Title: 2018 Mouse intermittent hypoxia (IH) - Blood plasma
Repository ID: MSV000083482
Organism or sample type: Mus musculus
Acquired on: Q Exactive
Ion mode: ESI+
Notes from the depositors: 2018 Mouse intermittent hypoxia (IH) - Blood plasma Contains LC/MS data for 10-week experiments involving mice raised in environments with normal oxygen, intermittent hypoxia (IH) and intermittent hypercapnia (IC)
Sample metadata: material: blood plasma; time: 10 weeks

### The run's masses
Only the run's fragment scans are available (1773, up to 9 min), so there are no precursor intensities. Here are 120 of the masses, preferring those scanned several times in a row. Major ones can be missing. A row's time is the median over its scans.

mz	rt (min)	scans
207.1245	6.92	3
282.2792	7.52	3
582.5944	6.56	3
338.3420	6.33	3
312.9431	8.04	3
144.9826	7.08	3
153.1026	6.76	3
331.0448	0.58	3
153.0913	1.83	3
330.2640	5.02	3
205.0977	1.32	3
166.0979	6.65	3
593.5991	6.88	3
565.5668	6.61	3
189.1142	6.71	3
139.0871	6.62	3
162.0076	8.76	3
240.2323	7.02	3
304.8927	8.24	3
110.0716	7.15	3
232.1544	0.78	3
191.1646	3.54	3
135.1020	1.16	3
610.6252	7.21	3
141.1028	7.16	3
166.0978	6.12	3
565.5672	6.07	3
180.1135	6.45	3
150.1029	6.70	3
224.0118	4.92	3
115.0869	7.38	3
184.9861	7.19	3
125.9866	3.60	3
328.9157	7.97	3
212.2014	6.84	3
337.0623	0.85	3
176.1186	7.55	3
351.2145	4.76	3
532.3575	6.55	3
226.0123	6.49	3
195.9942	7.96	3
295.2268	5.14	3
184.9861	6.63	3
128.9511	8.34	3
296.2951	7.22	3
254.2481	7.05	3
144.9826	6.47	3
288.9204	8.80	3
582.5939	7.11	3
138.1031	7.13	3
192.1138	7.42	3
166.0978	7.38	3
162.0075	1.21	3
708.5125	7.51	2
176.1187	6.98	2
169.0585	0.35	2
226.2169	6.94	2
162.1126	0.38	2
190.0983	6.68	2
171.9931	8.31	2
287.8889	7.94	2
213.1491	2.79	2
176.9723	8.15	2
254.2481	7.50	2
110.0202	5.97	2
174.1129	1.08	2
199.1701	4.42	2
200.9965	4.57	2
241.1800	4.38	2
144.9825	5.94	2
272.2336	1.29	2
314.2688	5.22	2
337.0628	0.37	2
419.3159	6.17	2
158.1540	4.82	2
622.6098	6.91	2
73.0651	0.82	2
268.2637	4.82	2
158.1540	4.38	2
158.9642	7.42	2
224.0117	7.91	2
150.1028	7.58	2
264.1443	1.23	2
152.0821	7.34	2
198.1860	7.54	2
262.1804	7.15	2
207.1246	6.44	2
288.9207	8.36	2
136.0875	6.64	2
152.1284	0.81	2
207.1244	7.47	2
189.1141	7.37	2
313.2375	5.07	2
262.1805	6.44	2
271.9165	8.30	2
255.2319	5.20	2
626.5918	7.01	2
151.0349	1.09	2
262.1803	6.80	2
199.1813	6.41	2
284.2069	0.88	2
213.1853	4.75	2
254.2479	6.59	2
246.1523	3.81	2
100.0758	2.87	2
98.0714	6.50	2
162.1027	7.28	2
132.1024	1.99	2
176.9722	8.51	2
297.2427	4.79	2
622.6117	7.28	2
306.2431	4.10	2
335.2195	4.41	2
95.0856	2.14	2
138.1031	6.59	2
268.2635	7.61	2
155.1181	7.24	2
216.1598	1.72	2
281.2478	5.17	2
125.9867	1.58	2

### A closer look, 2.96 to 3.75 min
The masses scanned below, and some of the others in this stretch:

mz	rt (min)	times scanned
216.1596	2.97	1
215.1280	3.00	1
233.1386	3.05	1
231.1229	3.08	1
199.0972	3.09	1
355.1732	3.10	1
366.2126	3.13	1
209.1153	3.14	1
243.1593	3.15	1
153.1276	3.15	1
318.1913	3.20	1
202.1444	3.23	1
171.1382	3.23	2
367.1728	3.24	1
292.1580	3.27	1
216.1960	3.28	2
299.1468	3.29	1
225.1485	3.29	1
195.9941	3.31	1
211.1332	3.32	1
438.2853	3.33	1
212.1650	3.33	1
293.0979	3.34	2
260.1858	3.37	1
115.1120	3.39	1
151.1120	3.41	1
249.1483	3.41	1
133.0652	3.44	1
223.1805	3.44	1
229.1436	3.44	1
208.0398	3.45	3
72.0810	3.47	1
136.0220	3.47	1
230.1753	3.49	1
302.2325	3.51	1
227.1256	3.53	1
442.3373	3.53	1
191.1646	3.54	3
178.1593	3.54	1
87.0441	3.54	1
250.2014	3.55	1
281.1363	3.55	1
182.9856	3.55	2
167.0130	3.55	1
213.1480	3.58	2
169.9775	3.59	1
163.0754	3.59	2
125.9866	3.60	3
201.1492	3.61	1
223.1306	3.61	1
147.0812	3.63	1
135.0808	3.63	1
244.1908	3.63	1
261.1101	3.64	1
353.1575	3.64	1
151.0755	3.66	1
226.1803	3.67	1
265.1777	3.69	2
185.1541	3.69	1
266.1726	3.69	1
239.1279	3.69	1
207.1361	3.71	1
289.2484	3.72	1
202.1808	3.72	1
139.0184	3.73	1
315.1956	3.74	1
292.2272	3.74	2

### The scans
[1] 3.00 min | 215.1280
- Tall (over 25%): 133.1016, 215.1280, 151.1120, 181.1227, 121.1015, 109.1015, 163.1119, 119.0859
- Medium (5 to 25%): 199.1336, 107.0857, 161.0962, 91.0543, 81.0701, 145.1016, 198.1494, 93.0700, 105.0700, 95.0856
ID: Composition C11H19O4+; not identified further.
Peaks: 81.0701 C6H9+; 91.0543 C7H7+; 93.0700 C7H9+; 95.0856 C7H11+; 105.0700 C8H9+; 107.0857 C8H11+; 109.1015 C8H13+; 119.0859 C9H11+; 121.1015 C9H13+ (C2H6O4 lost); 133.1016 C10H13+; 151.1120 C10H15O+ (CH2O2 + H2O lost); 161.0962 C11H13O+ (3 H2O lost); 215.1280 C11H19O4+ precursor

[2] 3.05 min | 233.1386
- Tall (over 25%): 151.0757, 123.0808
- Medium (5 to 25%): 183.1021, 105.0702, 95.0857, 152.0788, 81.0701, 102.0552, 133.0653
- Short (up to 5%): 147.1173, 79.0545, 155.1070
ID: Ion C11H21O5+, likely [M+H]+ of C11H20O5; structure open.
Peaks: 81.0701 C6H9+; 95.0857 C7H11+; 105.0702 C8H9+; 123.0808 C8H11O+; 133.0653 C9H9O+; 151.0757 C9H11O2+; 183.1021 C10H15O3+

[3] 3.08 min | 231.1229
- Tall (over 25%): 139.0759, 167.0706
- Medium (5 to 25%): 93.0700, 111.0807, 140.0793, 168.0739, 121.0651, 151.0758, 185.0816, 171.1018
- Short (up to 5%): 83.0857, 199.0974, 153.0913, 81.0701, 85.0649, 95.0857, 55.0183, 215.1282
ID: Ion C11H19O5+, likely [M+H]+ of C11H18O5; structure open.
Chance of each structure for C11H18O5 [M+H]+: dimethyl 4-oxononanedioate, COC(=O)CCCCC(=O)CCC(=O)OC 18%; not listed 82%
Peaks: 81.0701 C6H9+; 83.0857 C6H11+; 85.0649 C5H9O+; 93.0700 C7H9+; 111.0807 C7H11O+; 121.0651 C8H9O+; 139.0759 C8H11O2+ (C3H8O3 lost); 151.0758 C9H11O2+; 153.0913 C9H13O2+ (C2H6O3 lost); 167.0706 C9H11O3+; 171.1018 C9H15O3+ (C2H4O2 lost); 185.0816 C9H13O4+ (C2H6O lost); 199.0974 C10H15O4+ (CH4O lost)

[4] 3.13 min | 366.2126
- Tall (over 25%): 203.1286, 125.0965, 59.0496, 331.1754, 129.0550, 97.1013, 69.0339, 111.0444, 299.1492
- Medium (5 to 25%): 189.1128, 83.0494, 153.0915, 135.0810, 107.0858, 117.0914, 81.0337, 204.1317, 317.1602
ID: Ion C16H32NO8+, likely [M+NH4]+ of C16H28O8; structure open.
Peaks: 59.0496 C3H7O+; 69.0339 C4H5O+; 81.0337 C5H5O+; 83.0494 C5H7O+; 97.1013 C7H13+; 107.0858 C8H11+; 111.0444 C6H7O2+; 117.0914 C6H13O2+; 125.0965 C8H13O+; 129.0550 C6H9O3+; 135.0810 C9H11O+; 153.0915 C9H13O2+; 189.1128 C9H17O4+; 203.1286 C10H19O4+; 299.1492 C15H23O6+; 317.1602 C15H25O7+; 331.1754 C16H27O7+ (H2O + NH3 lost)

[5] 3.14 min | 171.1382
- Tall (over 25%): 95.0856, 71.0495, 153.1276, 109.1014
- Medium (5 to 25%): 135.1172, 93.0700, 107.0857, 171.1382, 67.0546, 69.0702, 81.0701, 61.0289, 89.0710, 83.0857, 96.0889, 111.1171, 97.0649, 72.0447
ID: Ion C10H19O2+, likely [M+H]+ of C10H18O2; structure open.
Peaks: 61.0289 C2H5O2+; 67.0546 C5H7+; 69.0702 C5H9+; 71.0495 C4H7O+; 81.0701 C6H9+ (C4H10O2 lost); 83.0857 C6H11+ (C4H8O2 lost); 93.0700 C7H9+; 95.0856 C7H11+ (C3H8O2 lost); 97.0649 C6H9O+ (C4H10O lost); 107.0857 C8H11+; 109.1014 C8H13+ (C2H6O2 lost); 111.1171 C8H15+ (C2H4O2 lost); 135.1172 C10H15+ (2 H2O lost); 153.1276 C10H17O+ (H2O lost); 171.1382 C10H19O2+ precursor

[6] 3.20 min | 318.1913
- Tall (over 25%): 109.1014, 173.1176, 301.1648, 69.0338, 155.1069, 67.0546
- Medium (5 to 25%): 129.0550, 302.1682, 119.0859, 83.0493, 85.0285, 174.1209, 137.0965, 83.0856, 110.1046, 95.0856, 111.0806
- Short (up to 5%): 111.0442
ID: Ion C15H28NO6+, likely [M+NH4]+ of C15H24O6; structure open.
Peaks: 67.0546 C5H7+; 69.0338 C4H5O+; 83.0493 C5H7O+; 83.0856 C6H11+; 85.0285 C4H5O2+; 95.0856 C7H11+; 109.1014 C8H13+; 111.0442 C6H7O2+; 111.0806 C7H11O+; 119.0859 C9H11+; 129.0550 C6H9O3+; 137.0965 C9H13O+; 155.1069 C9H15O2+; 173.1176 C9H17O3+; 301.1648 C15H25O6+ (NH3 lost)

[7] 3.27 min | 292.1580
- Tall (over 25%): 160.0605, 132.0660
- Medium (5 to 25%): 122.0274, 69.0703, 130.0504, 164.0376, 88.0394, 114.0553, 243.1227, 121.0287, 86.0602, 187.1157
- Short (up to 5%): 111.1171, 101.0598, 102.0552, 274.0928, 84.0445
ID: Candidate ion formulas, none certain: C13H26NO4S+ 0.77. The first would be C13H25NO4S as [M+H]+. Assuming C13H26NO4S+: assigned product ions: 187.1157 C10H19OS+, 164.0376 C5H10NO3S+, 160.0605 C6H10NO4+, 132.0660 C5H10NO3+, 130.0504 C5H8NO3+, 122.0274 C3H8NO2S+, 121.0287 C7H5O2+, 114.0553 C5H8NO2+, 111.1171 C8H15+, 102.0552 C4H8NO2+, 101.0598 C5H9O2+, 88.0394 C3H6NO2+, 86.0602 C4H8NO+, 69.0703 C5H9+. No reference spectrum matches.

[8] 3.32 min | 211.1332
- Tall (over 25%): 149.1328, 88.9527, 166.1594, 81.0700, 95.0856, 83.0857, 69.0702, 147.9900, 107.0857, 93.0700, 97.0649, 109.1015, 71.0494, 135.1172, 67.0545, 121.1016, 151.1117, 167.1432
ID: Composition C12H19O3+; not identified further.
Peaks: 67.0545 C5H7+; 69.0702 C5H9+; 71.0494 C4H7O+; 81.0700 C6H9+; 83.0857 C6H11+; 93.0700 C7H9+; 95.0856 C7H11+; 97.0649 C6H9O+; 107.0857 C8H11+; 109.1015 C8H13+; 121.1016 C9H13+ (C3H6O3 lost); 135.1172 C10H15+ (C2H4O3 lost); 149.1328 C11H17+ (CH2O3 lost); 151.1117 C10H15O+ (C2H4O2 lost); 167.1432 C11H19O+ (CO2 lost)

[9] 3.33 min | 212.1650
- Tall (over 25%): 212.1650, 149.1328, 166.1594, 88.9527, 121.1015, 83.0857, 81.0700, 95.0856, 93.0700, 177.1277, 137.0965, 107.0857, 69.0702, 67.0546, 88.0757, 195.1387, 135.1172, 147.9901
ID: Composition C12H22NO2+; not identified further.
Peaks: 67.0546 C5H7+; 69.0702 C5H9+; 81.0700 C6H9+; 83.0857 C6H11+; 88.0757 C4H10NO+; 93.0700 C7H9+; 95.0856 C7H11+; 107.0857 C8H11+; 121.1015 C9H13+ (C3H9NO2 lost); 135.1172 C10H15+ (C2H7NO2 lost); 137.0965 C9H13O+ (C3H9NO lost); 149.1328 C11H17+ (CH5NO2 lost); 166.1594 C11H20N+ (CH2O2 lost); 177.1277 C12H17O+ (H2O + NH3 lost); 195.1387 C12H19O2+ (NH3 lost); 212.1650 C12H22NO2+ precursor

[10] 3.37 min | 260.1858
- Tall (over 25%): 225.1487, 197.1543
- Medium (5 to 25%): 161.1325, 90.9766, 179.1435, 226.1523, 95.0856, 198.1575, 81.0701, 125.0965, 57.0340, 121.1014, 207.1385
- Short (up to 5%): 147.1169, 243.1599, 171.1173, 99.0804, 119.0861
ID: Ion C13H26NO4+, likely [M+NH4]+ of C13H22O4; structure open.
Peaks: 57.0340 C3H5O+; 81.0701 C6H9+; 95.0856 C7H11+; 121.1014 C9H13+; 125.0965 C8H13O+; 161.1325 C12H17+; 179.1435 C12H19O+; 197.1543 C12H21O2+ (CH5NO2 lost); 207.1385 C13H19O2+ (2 H2O + NH3 lost); 225.1487 C13H21O3+ (H2O + NH3 lost)

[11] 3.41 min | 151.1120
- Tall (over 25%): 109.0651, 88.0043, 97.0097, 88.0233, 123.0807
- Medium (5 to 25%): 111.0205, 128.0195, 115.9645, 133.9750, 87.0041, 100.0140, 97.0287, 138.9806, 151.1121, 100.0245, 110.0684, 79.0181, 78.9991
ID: Composition C10H15O+; not identified further. Much of the strong signal is not assigned to this ion.

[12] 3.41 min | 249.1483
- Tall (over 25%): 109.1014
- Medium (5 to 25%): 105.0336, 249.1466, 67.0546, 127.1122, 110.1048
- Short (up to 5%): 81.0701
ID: Tentative composition C15H21O3+.
Peaks: 67.0546 C5H7+; 105.0336 C7H5O+; 109.1014 C8H13+; 127.1122 C8H15O+; 249.1466 C15H21O3+ precursor

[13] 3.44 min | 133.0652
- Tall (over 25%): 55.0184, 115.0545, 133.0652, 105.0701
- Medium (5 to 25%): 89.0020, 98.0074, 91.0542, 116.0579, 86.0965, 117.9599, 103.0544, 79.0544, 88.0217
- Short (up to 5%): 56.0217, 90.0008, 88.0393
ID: C9H8O, [M+H]+: cinnamaldehyde or an isomer (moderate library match). O=CC=Cc1ccccc1.
Peaks: 55.0184 C3H3O+ (C6H6 lost); 79.0544 C6H7+ (C3H2O lost); 91.0542 C7H7+ (C2H2O lost); 103.0544 C8H7+ (CH2O lost); 105.0701 C8H9+ (CO lost); 115.0545 C9H7+ (H2O lost); 133.0652 C9H9O+ precursor

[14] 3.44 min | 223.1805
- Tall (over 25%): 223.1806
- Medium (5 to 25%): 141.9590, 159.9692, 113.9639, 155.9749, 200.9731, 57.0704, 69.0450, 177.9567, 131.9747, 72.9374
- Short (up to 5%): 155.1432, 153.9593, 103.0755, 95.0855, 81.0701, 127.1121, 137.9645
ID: Tentative composition C13H23N2O+.

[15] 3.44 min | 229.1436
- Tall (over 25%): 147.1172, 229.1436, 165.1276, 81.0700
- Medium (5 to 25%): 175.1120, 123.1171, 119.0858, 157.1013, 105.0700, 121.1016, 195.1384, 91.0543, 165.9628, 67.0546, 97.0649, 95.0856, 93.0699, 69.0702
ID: C12H20O4, [M+H]+: FA 12:2;O2 or an isomer (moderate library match). Only the carbons, unsaturation and extra oxygens of the chain are known.
Peaks: 67.0546 C5H7+; 69.0702 C5H9+; 81.0700 C6H9+; 91.0543 C7H7+; 93.0699 C7H9+; 95.0856 C7H11+; 97.0649 C6H9O+; 105.0700 C8H9+; 119.0858 C9H11+; 121.1016 C9H13+; 123.1171 C9H15+; 147.1172 C11H15+; 157.1013 C12H13+; 165.1276 C11H17O+ (CH2O2 + H2O lost); 175.1120 C12H15O+ (3 H2O lost); 229.1436 C12H21O4+ precursor

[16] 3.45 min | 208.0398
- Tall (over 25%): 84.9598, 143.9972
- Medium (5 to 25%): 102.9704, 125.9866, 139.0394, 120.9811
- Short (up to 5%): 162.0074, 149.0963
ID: Reads as calcium adduct ion (CaC7H10N3O2+).

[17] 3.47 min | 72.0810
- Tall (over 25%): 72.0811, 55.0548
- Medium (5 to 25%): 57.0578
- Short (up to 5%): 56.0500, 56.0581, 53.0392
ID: Tentative composition C4H10N+.
Peaks: 55.0548 C4H7+ (NH3 lost); 56.0500 C3H6N+ (CH4 lost); 72.0811 C4H10N+ precursor

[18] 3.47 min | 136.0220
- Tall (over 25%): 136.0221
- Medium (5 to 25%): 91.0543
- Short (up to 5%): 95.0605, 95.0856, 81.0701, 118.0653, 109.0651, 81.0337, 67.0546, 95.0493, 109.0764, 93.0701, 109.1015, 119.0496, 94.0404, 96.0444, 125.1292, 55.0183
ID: Tentative composition C7H6NS+. The call may need more than this one scan.

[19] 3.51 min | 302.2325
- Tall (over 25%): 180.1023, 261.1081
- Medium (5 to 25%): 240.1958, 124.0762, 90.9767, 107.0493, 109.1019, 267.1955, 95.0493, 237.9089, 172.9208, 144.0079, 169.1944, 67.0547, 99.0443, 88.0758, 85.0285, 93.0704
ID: By mass alone: 109.1019 C8H13+, 99.0443 C5H7O2+, 95.0493 C6H7O+, 93.0704 C7H9+, 88.0758 C4H10NO+, 85.0285 C4H5O2+, 67.0547 C5H7+. Formula: undetermined. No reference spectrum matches.

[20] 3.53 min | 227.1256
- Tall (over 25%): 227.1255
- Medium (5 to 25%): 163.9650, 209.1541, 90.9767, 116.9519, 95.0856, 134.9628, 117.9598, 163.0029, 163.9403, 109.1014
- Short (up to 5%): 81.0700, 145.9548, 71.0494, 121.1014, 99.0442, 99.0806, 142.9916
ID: Tentative composition C10H20NaO4+.

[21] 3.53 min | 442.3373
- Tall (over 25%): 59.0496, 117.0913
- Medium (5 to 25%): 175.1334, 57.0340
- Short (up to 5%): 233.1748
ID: Likely PPG (7), CC(O)COC(C)COC(C)COC(C)COC(C)COC(C)COC(C)CO (C21H44O8, [M+NH4]+). Class: Organooxygen compounds.
Chance of each structure for C21H44O8 [M+NH4]+: PPG (7), CC(O)COC(C)COC(C)COC(C)COC(C)COC(C)COC(C)CO 86%; CC(O)COCC(C)OCC(C)OCC(C)OCC(C)OCC(C)OCC(C)O 3%; not listed 11%
Peaks: 57.0340 C3H5O+; 59.0496 C3H7O+; 117.0913 C6H13O2+; 175.1334 C9H19O3+; 233.1748 C12H25O4+

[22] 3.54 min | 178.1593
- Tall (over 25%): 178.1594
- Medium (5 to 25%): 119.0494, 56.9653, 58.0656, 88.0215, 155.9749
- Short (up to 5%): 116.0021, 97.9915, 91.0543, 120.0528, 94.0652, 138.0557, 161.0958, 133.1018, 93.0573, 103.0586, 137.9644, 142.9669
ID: Tentative composition C12H20N+.

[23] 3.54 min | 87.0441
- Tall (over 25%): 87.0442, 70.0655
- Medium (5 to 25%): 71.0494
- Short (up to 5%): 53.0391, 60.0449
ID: By mass alone: 71.0494 C4H7O+. Formula: undetermined. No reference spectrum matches.

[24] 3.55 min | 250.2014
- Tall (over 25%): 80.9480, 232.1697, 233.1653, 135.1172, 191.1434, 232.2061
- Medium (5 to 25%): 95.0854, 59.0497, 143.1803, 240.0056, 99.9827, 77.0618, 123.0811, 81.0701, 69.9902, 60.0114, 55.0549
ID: By mass alone: 143.1803 C10H23+, 59.0497 C3H7O+. Formula: undetermined. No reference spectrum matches.

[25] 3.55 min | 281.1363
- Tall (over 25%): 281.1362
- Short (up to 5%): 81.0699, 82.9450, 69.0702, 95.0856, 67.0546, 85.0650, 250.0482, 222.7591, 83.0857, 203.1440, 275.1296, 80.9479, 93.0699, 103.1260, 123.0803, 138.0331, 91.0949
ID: Tentative composition C13H22NaO5+. This ion alone may not settle the call.
Peaks: 67.0546 C5H7+; 69.0702 C5H9+; 81.0699 C6H9+; 83.0857 C6H11+; 85.0650 C5H9O+; 93.0699 C7H9+; 95.0856 C7H11+; 123.0803 C8H11O+; 281.1362 C13H22NaO5+ precursor

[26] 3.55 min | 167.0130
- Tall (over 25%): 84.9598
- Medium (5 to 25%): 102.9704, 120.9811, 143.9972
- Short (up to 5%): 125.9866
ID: Likely inorganic or metal-containing ion.

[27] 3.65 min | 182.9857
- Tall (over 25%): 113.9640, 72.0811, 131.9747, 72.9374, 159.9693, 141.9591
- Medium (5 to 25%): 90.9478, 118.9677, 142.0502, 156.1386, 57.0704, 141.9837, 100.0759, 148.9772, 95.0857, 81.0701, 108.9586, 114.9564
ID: Reads as iron adduct ion (FeC5H7N2O2+).

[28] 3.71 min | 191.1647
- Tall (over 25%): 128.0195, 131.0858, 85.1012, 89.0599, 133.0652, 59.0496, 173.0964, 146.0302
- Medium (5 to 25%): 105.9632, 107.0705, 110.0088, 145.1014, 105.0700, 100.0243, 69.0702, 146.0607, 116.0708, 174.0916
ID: Ion C10H23O3+, likely [M+H]+ of C10H22O3; structure open. Much of the strong signal is not assigned to this ion.

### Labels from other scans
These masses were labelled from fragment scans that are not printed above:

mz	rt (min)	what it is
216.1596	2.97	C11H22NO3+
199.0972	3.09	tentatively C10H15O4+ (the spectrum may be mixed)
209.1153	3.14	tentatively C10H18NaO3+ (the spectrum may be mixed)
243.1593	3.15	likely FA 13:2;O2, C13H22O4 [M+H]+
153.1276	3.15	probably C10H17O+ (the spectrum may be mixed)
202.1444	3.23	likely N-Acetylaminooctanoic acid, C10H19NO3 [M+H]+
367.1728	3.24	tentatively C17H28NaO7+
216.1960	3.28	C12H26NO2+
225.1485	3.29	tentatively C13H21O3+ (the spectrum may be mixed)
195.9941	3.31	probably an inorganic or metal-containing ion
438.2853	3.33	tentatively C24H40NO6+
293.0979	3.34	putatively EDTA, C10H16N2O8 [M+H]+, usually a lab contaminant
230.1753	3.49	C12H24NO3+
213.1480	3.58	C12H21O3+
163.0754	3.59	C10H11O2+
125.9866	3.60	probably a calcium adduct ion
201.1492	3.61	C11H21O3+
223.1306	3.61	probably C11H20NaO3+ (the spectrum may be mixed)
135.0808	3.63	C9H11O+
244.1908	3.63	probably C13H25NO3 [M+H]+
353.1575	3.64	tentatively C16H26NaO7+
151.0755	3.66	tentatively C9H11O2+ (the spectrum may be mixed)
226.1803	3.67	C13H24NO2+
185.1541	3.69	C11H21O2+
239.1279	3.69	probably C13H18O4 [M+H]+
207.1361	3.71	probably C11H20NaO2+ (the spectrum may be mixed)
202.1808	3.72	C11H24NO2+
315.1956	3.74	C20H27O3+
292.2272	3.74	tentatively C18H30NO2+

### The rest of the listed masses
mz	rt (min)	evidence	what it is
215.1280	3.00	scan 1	C11H19O4+
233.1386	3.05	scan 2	probably C11H20O5 [M+H]+
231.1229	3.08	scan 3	probably C11H18O5 [M+H]+
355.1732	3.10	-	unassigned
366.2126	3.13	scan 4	probably C16H28O8 [M+NH4]+
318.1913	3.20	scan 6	probably C15H24O6 [M+NH4]+
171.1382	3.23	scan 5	probably C10H18O2 [M+H]+
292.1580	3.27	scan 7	unassigned
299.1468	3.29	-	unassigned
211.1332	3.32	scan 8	C12H19O3+
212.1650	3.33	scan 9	C12H22NO2+
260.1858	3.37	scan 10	probably C13H22O4 [M+NH4]+
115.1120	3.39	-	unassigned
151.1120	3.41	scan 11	probably C10H15O+ (the spectrum may be mixed)
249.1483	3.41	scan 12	tentatively C15H21O3+
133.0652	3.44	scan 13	tentatively cinnamaldehyde or an isomer, C9H8O [M+H]+
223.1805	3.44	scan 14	tentatively C13H23N2O+
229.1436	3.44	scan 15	tentatively FA 12:2;O2 or an isomer, C12H20O4 [M+H]+
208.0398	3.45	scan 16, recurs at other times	probably a calcium adduct ion (perhaps background, or a peak's tail)
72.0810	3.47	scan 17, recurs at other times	tentatively C4H10N+ (perhaps background, or a peak's tail)
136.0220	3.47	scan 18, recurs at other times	tentatively C7H6NS+ (perhaps background, or a peak's tail)
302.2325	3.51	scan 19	unassigned
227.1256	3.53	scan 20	tentatively C10H20NaO4+
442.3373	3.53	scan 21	likely PPG (7), C21H44O8 [M+NH4]+, usually a lab contaminant
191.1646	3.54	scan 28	probably C10H22O3 [M+H]+ (the spectrum may be mixed)
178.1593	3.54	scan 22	tentatively C12H20N+
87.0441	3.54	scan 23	unassigned
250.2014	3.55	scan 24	unassigned
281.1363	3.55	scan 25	tentatively C13H22NaO5+
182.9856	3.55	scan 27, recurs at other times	probably an iron adduct ion (perhaps background, or a peak's tail)
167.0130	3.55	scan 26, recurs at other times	probably an inorganic or metal-containing ion (perhaps background, or a peak's tail)
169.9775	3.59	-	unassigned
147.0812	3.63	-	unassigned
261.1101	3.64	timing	probably [M+Na]+ of the molecule that gives 239.1279 (C13H18O4)
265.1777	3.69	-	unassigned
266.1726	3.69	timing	probably [M+Na]+ of the molecule that gives 244.1908 (C13H25NO3)
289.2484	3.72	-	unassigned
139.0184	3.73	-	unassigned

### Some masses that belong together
- At 3.63 min, 2 masses probably come from one molecule, C13H25NO3: 244.1908 [M+H]+ and 266.1726 [M+Na]+.
- At 3.69 min, 2 masses probably come from one molecule, C13H18O4: 239.1279 [M+H]+ and 261.1101 [M+Na]+.